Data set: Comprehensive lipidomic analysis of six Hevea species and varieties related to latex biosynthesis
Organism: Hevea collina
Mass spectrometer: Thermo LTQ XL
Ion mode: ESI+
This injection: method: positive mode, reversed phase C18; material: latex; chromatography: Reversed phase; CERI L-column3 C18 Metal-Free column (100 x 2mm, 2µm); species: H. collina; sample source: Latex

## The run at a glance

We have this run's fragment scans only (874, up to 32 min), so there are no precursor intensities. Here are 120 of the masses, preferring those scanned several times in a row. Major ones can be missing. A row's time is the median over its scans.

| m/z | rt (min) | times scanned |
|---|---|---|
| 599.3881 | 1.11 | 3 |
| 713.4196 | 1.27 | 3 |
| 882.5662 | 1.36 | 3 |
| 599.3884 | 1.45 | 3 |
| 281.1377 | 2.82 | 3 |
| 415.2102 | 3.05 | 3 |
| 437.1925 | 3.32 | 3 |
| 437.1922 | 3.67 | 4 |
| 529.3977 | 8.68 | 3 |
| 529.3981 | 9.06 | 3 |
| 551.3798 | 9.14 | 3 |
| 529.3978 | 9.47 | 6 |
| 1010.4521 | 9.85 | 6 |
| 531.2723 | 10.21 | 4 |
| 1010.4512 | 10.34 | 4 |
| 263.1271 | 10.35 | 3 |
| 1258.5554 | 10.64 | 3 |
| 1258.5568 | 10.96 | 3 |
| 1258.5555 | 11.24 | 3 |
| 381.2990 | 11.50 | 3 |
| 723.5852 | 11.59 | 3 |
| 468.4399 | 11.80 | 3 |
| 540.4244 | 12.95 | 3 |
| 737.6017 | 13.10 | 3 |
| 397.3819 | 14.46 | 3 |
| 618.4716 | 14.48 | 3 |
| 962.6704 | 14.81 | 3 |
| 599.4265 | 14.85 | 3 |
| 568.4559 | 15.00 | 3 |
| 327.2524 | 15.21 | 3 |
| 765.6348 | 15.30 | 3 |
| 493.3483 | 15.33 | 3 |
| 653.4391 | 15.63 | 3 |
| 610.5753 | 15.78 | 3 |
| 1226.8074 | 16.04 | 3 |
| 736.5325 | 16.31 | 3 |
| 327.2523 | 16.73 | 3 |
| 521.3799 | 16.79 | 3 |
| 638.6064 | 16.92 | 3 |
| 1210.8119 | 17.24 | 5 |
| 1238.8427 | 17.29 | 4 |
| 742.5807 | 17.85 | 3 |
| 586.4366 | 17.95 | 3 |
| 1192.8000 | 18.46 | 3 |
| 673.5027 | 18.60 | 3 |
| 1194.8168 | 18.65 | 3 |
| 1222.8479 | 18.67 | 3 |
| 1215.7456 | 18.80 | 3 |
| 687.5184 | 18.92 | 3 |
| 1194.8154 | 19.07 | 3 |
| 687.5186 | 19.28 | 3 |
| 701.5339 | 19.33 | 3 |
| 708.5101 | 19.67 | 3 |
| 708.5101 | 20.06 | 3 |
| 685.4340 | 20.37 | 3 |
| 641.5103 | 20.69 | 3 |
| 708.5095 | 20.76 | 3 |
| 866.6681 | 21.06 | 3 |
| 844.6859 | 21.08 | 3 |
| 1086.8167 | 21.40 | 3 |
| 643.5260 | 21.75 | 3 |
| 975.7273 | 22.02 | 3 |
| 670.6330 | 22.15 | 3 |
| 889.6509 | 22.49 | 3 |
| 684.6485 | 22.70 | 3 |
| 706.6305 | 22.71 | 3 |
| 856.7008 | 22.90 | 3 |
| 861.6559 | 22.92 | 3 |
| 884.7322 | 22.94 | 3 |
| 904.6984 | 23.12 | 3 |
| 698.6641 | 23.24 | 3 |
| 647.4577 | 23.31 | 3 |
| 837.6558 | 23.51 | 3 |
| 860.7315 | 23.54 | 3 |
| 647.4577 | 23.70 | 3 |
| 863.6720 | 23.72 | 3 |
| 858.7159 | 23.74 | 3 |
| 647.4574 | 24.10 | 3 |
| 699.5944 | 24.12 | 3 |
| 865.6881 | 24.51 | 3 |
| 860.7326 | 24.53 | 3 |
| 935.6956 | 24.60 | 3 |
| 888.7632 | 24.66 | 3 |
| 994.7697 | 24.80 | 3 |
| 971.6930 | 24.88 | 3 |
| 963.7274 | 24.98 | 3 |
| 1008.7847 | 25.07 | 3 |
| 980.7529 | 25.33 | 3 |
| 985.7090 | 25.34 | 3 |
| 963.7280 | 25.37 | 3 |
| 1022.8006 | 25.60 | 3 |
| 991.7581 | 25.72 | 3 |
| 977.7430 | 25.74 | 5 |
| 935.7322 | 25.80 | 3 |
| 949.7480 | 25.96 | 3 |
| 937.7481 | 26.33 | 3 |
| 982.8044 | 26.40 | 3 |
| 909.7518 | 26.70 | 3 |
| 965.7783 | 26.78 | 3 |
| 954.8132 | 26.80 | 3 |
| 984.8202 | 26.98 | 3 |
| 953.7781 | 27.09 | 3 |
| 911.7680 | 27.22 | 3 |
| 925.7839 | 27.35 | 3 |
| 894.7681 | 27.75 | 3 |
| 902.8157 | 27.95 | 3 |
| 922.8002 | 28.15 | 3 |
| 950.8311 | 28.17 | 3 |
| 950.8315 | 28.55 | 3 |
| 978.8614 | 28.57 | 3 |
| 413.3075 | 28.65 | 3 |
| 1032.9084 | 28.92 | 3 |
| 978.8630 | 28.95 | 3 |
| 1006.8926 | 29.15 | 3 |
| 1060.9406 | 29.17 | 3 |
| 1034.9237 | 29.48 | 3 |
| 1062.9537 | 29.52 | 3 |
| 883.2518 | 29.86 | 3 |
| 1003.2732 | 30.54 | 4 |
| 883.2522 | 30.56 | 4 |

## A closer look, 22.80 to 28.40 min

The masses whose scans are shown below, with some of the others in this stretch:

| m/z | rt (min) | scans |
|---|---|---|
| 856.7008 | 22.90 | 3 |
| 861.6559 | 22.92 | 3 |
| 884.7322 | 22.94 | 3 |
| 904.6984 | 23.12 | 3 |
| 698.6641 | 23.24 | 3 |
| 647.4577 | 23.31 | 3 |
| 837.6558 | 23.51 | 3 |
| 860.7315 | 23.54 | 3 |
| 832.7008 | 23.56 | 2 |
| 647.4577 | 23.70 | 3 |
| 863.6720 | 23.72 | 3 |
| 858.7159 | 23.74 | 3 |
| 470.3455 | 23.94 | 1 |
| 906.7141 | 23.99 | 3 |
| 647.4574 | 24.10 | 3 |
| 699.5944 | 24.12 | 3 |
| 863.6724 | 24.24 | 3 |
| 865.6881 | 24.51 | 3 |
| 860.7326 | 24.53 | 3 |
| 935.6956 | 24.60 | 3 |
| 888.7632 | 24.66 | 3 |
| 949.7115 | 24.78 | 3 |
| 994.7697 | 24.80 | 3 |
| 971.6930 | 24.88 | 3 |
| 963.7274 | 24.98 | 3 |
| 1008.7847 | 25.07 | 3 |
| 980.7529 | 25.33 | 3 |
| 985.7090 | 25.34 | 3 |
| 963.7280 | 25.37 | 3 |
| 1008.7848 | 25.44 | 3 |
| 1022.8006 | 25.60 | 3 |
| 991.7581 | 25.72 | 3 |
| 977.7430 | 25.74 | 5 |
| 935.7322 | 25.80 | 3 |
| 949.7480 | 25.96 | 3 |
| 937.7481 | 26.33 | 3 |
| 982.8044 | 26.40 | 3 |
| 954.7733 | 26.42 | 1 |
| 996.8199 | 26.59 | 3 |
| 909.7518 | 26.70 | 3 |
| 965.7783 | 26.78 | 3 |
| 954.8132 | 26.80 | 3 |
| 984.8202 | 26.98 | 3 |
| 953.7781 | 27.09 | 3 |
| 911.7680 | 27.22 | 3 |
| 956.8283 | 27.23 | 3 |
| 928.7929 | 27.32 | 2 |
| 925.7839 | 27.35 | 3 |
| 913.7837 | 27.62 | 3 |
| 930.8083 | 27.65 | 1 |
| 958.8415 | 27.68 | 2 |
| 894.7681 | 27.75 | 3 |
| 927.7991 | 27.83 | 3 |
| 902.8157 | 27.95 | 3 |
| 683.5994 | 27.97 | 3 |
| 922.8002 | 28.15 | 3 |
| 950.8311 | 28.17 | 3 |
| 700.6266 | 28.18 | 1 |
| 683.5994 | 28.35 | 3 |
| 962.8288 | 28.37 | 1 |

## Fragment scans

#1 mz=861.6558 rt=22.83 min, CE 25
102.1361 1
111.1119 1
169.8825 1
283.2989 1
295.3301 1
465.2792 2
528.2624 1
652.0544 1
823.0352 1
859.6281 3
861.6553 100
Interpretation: Best ion formula, uncertain: C53H90NaO7+. Another ion of the same compound would help confirm this.

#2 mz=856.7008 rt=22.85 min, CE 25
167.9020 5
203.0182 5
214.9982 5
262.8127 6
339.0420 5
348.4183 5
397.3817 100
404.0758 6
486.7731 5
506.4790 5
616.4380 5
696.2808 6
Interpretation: Fragment formulas: 397.3817 C29H49+, 203.0182 C7H7O7+. [M+NH4]+ of C53H90O7; a weak lead is CCCCCC=CCC=CCCCCCCCC(=O)OCC1OC(OC2CCC3(C)C(=CCC4C3CCC3(C)C(C(C)CCC(CC)C(C)C)CCC43)C2)C(O)C(O)C1O or something close to it. (p = 0.52).
Possible structures for C53H90O7 [M+NH4]+ (probability): CCCCCC=CCC=CCCCCCCCC(=O)OCC1OC(OC2CCC3(C)C(=CCC4C3CCC3(C)C(C(C)CCC(CC)C(C)C)CCC43)C2)C(O)C(O)C1O, p=0.16 | CCCCCCCCCC=CCCCCCCCC(=O)OCC1OC(OC2CCC3(C)C(=CCC4C3CCC3(C)C(C(C)C=CC(C)C(C)C)CCC43)C2)C(O)C(O)C1O, p=0.09 | CCCCCCC=CCC=CCCCCCCC(=O)OCC1OC(OC2CCC3(C)C(=CCC4C3CCC3(C)C(C(C)CCC(CC)C(C)C)CCC43)C2)C(O)C(O)C1O, p=0.07 | CCCCCCC=CCC=CCCCCCCCC(=O)OCC1OC(OC2CCC3(C)C(=CCC4C3CCC3(C)C(C(C)CCC(C)C(C)C)CCC43)C2)C(O)C(O)C1O, p=0.06 | not listed, p=0.62

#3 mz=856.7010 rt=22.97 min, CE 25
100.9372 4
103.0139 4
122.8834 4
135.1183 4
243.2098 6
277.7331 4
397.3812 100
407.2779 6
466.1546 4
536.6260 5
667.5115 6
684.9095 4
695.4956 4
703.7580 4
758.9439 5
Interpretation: [M+NH4]+ of C53H90O7; a weak lead is CCCCCCC=CCC=CCCCCCCC(=O)OCC1OC(OC2CCC3(C)C(=CCC4C3CCC3(C)C(C(C)CCC(CC)C(C)C)CCC43)C2)C(O)C(O)C1O or something close to it. (p = 0.52) Likely class: Steroids and steroid derivatives. A better scan would help confirm this.

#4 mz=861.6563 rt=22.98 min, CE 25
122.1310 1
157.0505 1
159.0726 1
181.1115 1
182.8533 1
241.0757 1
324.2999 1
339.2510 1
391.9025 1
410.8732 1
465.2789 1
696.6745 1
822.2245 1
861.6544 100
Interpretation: Elutes with scan 2, and together they fit one molecule, C53H90O7, as [M+NH4]+ there and [M+Na]+ here. So this ion is probably C53H90NaO7+.

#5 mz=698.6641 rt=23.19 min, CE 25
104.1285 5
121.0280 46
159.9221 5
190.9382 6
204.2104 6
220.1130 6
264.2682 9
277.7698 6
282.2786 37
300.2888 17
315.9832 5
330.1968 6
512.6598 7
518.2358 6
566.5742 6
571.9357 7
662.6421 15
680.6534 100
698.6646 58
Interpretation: Likely formula C43H87NO5 ([M+H]+, ion C43H88NO5+). (p = 0.95) Likely class: Sphingolipids.

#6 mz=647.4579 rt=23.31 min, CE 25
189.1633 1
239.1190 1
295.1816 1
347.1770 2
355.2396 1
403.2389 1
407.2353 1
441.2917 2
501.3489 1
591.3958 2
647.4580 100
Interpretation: Likely formula C42H63O3P ([M+H]+, ion C42H64O3P+).

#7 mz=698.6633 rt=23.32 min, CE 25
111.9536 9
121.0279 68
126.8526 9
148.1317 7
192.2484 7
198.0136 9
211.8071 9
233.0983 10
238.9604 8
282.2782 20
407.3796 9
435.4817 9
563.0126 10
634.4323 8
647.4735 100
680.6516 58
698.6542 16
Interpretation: Neutral losses: H2O to 680.6516. Composition C43H88NO5+; not identified further. (p = 0.97) Likely class: Sphingolipids. A better scan would help confirm this.

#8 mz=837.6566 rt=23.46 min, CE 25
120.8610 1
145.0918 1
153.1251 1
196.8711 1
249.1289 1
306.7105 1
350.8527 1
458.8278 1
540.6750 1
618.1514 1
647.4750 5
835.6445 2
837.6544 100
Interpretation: Best ion formula, uncertain: C51H90NaO7+. Another ion of the same compound would help confirm this.

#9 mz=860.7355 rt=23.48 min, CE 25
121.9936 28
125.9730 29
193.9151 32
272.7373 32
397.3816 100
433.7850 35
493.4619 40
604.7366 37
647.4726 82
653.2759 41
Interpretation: Best ion formula, uncertain: C53H98NO7+. A better scan would help confirm this.

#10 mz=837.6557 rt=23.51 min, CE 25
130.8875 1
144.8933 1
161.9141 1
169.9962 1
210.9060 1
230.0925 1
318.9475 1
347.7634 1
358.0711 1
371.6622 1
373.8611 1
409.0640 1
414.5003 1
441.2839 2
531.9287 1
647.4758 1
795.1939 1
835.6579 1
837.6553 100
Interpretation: Best ion formula, uncertain: C51H90NaO7+. Another ion of the same compound would help confirm this.

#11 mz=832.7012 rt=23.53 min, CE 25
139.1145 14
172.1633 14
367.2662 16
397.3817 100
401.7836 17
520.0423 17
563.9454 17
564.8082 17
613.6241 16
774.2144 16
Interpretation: Likely Sitoindoside I, CCCCCCCCCCCCCCCC(=O)OCC1OC(OC2CCC3(C)C(=CCC4C3CCC3(C)C(C(C)CCC(CC)C(C)C)CCC43)C2)C(O)C(O)C1O or a close isomer (C51H90O7, [M+NH4]+). (p = 0.77) Likely class: Steroids and steroid derivatives.

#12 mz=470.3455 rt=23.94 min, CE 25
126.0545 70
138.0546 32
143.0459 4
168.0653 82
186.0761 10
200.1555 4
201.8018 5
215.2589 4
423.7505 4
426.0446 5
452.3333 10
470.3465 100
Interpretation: Neutral losses: H2O to 452.3333.

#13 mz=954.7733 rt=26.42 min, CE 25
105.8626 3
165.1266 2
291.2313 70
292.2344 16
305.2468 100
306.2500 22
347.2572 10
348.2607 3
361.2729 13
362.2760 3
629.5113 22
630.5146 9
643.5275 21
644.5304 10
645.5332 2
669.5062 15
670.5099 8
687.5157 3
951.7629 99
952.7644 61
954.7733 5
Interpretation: Likely formula C59H100O8 ([M+NH4]+, ion C59H104NO8+). (p = 0.90)

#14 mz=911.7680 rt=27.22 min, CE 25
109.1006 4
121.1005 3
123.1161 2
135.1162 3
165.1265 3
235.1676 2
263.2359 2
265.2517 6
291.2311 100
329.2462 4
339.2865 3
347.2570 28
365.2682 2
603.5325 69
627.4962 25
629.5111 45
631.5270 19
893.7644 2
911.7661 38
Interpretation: Best ion formula, uncertain: C58H103O7+. (p = 0.70)

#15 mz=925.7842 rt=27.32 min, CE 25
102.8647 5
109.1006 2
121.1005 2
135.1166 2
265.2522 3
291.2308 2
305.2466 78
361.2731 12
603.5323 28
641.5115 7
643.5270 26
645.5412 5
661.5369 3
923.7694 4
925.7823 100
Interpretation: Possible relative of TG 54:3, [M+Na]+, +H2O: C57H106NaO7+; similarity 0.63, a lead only.

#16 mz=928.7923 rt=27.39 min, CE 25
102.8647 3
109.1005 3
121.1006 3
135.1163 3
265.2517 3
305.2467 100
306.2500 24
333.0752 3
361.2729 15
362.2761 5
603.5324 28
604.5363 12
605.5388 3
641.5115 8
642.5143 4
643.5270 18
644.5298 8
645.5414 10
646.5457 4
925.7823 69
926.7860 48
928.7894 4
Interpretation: Best ion formula, uncertain: C58H106NO7+. Another ion of the same compound would help confirm this. (p = 0.68)

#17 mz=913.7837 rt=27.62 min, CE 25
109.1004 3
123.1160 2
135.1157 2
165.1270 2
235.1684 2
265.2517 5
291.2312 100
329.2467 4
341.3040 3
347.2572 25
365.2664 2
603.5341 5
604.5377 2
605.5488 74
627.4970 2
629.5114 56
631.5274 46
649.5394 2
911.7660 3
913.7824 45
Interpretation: Likely formula C58H104O7 ([M+H]+, ion C58H105O7+). (p = 0.73).
Possible structures for C58H104O7 [M+H]+ (probability): CCCCCCCCC=CCCCCCCCC(=O)OC(COC(=O)CCCCCCCCCCCCCCCCC)COC(=O)CCCCCCCCc1oc(CCCCC)cc1C (in silico), p=0.15 | not listed, p=0.85

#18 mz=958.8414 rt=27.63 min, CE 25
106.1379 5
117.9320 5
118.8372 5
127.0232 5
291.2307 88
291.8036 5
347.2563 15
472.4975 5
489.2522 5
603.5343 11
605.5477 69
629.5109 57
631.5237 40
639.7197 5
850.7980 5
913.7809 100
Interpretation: Neutral losses: C2H7N to 913.7809. Best ion formula, uncertain: C60H112NO7+.

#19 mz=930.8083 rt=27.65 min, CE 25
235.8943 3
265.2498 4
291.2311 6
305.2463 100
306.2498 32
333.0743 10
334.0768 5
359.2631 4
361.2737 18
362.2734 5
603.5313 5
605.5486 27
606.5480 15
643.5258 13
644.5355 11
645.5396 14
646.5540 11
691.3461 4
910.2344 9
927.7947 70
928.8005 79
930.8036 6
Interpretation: Best ion formula, uncertain: C58H108NO7+. Another ion of the same compound would help confirm this.

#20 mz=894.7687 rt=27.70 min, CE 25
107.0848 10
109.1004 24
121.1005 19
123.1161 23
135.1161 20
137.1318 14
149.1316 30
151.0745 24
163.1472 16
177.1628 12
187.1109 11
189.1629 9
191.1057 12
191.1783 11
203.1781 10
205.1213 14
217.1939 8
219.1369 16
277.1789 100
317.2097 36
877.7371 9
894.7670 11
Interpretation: No annotation.

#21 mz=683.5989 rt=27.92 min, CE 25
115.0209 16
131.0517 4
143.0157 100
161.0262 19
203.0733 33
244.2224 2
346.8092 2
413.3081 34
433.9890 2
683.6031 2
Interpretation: [M+H]+ of C42H82O4S; a weak lead is octadecyl 3-(3-octadecoxy-3-oxopropyl)sulfanylpropanoate, CCCCCCCCCCCCCCCCCCOC(=O)CCSCCC(=O)OCCCCCCCCCCCCCCCCCC or something close to it. (p = 0.59)

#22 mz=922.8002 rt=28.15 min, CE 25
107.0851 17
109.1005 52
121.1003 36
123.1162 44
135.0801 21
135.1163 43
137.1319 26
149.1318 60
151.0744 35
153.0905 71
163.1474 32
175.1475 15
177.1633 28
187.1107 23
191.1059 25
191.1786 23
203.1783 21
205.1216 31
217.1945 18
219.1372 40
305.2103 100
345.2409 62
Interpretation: No confident match or formula.

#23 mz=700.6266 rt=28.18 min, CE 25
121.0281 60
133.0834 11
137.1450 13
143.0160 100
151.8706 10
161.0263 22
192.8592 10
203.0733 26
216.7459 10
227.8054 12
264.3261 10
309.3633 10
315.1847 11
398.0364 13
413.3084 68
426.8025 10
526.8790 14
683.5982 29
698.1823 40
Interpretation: Neutral losses: NH3 to 683.5982. Best ion formula, uncertain: C42H86NO4S+. Another ion of the same compound would help confirm this. (p = 0.77)

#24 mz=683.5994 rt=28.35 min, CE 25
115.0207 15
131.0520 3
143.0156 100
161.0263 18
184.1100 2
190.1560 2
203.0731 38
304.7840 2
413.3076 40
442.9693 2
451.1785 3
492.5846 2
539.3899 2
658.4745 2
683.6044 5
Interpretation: [M+H]+ of C42H82O4S; a weak lead is octadecyl 3-(3-octadecoxy-3-oxopropyl)sulfanylpropanoate, CCCCCCCCCCCCCCCCCCOC(=O)CCSCCC(=O)OCCCCCCCCCCCCCCCCCC or something close to it. (p = 0.60)

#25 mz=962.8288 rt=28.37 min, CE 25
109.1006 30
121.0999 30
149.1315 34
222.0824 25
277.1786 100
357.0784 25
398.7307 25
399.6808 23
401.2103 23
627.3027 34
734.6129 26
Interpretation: Unknown.

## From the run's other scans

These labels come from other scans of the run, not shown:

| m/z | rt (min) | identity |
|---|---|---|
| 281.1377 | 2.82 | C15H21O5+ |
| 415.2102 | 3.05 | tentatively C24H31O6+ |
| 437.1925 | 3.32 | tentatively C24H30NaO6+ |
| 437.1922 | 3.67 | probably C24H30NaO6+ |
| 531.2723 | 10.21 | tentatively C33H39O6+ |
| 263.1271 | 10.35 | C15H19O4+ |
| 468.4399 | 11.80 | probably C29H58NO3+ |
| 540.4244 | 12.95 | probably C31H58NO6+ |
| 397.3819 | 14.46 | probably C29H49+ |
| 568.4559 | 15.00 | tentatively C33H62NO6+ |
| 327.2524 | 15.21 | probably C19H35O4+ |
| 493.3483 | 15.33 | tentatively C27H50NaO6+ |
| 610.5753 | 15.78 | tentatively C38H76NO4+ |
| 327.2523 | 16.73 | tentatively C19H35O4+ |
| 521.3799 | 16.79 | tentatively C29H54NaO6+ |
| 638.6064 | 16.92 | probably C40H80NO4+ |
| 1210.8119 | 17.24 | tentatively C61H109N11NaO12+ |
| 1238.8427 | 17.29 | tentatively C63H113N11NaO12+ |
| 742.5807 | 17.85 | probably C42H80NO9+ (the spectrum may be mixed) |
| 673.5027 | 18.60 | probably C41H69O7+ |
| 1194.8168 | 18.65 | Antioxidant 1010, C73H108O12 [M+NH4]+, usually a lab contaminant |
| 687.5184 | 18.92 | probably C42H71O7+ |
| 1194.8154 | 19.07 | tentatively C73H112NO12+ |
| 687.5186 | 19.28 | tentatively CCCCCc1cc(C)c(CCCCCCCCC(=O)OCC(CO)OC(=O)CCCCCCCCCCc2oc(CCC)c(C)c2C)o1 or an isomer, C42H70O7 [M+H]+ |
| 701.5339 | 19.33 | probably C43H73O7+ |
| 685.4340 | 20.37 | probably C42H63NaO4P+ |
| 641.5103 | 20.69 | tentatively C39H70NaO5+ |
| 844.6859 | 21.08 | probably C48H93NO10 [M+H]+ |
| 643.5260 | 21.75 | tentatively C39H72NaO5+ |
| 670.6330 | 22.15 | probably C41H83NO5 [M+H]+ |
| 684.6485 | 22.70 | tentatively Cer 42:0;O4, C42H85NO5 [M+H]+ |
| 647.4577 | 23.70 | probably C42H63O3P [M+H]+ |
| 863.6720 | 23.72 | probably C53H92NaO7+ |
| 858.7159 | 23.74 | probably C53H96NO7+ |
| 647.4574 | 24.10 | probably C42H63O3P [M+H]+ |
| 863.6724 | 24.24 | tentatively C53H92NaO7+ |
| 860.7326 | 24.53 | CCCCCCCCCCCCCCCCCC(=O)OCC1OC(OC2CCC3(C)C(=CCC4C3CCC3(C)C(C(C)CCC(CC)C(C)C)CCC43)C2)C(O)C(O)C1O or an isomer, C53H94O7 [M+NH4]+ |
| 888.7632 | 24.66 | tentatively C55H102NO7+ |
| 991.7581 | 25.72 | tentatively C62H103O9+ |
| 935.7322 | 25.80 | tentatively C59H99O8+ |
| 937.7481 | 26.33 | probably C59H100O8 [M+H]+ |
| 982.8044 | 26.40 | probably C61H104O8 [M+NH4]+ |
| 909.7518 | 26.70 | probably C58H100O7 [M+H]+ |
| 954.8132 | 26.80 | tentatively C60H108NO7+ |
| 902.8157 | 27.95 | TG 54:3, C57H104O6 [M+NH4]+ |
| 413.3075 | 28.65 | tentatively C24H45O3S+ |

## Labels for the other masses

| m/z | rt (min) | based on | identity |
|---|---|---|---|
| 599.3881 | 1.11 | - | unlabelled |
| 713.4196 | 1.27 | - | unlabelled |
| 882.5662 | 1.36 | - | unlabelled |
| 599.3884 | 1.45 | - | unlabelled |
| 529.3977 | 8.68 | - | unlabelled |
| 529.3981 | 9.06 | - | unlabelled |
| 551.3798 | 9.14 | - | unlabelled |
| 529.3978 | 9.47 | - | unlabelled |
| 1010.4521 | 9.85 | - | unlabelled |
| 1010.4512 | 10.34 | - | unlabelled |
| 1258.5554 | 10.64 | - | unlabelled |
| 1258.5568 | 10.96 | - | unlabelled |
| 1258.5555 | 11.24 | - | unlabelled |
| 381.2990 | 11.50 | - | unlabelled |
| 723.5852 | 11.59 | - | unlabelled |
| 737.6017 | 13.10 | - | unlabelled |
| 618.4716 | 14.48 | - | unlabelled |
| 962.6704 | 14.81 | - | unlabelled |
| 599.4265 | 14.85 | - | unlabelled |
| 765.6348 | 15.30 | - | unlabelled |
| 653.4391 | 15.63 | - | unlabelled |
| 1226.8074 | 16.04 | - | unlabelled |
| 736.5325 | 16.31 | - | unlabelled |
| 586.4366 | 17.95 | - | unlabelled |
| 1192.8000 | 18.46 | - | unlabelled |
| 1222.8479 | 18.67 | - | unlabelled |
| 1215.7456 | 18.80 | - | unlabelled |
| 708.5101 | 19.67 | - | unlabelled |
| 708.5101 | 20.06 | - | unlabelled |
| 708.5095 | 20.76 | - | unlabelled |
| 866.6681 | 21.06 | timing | probably [M+Na]+ of the molecule that gives 844.6859 (C48H93NO10) |
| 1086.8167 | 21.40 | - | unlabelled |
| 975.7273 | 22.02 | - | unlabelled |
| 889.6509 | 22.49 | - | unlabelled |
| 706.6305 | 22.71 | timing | probably [M+Na]+ of the molecule that gives 684.6485 (tentatively Cer 42:0;O4) |
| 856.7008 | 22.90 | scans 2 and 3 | tentatively CCCCCC=CCC=CCCCCCCCC(=O)OCC1OC(OC2CCC3(C)C(=CCC4C3CCC3(C)C(C(C)CCC(CC)C(C)C)CCC43)C2)C(O)C(O)C1O or an isomer, C53H90O7 [M+NH4]+ |
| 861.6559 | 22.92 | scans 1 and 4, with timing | probably [M+Na]+ of the molecule that gives 856.7008 (C53H90O7) |
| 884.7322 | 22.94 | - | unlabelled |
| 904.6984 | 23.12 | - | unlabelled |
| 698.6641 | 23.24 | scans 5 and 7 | probably C43H87NO5 [M+H]+ |
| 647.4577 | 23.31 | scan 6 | probably C42H63O3P [M+H]+ |
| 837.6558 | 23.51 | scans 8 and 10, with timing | probably [M+Na]+ of the molecule that gives 832.7008 (likely Sitoindoside I or an isomer) |
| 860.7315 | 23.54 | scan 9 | tentatively C53H98NO7+ |
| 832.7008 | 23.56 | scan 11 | likely Sitoindoside I or an isomer, C51H90O7 [M+NH4]+ |
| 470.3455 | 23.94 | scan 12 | unlabelled |
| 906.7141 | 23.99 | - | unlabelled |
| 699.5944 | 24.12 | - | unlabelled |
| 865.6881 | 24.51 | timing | probably [M+Na]+ of the molecule that gives 860.7326 (C53H94O7) |
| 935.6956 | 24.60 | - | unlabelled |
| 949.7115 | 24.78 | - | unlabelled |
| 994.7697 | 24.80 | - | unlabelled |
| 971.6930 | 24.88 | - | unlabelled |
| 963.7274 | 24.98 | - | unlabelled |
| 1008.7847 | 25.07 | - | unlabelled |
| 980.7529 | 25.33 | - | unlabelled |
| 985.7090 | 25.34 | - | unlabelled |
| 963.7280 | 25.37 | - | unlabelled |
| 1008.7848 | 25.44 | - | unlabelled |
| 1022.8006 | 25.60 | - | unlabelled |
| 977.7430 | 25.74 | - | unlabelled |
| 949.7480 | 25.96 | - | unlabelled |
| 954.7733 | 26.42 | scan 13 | probably C59H100O8 [M+NH4]+ |
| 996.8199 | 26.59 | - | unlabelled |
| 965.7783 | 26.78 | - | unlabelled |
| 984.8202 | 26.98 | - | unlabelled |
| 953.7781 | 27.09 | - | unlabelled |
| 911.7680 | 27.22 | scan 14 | tentatively C58H103O7+ |
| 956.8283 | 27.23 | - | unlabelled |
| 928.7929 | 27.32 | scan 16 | tentatively C58H106NO7+ |
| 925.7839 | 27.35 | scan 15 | unlabelled |
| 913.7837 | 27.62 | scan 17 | probably C58H104O7 [M+H]+ |
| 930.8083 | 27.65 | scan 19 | tentatively C58H108NO7+ |
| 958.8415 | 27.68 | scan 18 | tentatively C60H112NO7+ |
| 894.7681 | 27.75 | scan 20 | unlabelled |
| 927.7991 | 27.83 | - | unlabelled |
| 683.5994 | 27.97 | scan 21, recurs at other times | tentatively octadecyl 3-(3-octadecoxy-3-oxopropyl)sulfanylpropanoate or an isomer, C42H82O4S [M+H]+, usually a lab contaminant (perhaps background, or a peak's tail) |
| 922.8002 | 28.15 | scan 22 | unlabelled |
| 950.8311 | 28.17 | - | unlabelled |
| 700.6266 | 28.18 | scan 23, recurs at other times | tentatively C42H86NO4S+ (perhaps background, or a peak's tail) |
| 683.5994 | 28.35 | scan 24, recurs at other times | tentatively octadecyl 3-(3-octadecoxy-3-oxopropyl)sulfanylpropanoate or an isomer, C42H82O4S [M+H]+, usually a lab contaminant (perhaps background, or a peak's tail) |
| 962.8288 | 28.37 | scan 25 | unlabelled |
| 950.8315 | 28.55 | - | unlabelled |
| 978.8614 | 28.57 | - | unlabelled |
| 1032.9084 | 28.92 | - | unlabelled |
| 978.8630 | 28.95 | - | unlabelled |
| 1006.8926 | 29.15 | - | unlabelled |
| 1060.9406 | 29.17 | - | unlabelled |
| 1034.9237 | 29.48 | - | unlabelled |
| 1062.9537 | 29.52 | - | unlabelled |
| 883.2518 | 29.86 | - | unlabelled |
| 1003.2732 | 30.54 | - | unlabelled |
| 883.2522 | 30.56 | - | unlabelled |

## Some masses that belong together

- At 21.08 min, 2 masses probably come from one molecule, C48H93NO10: 844.6859 [M+H]+ and 866.6681 [M+Na]+.
- At 22.70 min, 2 masses probably come from one molecule, tentatively Cer 42:0;O4 (C42H85NO5): 684.6485 [M+H]+ and 706.6305 [M+Na]+.
- At 22.90 min, 2 masses probably come from one molecule, tentatively CCCCCC=CCC=CCCCCCCCC(=O)OCC1OC(OC2CCC3(C)C(=CCC4C3CCC3(C)C(C(C)CCC(CC)C(C)C)CCC43)C2)C(O)C(O)C1O or an isomer (C53H90O7): 856.7008 [M+NH4]+ and 861.6559 [M+Na]+.
- At 23.56 min, 2 masses probably come from one molecule, likely Sitoindoside I or an isomer (C51H90O7): 832.7008 [M+NH4]+ and 837.6558 [M+Na]+.
- At 24.53 min, 2 masses probably come from one molecule, CCCCCCCCCCCCCCCCCC(=O)OCC1OC(OC2CCC3(C)C(=CCC4C3CCC3(C)C(C(C)CCC(CC)C(C)C)CCC43)C2)C(O)C(O)C1O or an isomer (C53H94O7): 860.7326 [M+NH4]+ and 865.6881 [M+Na]+.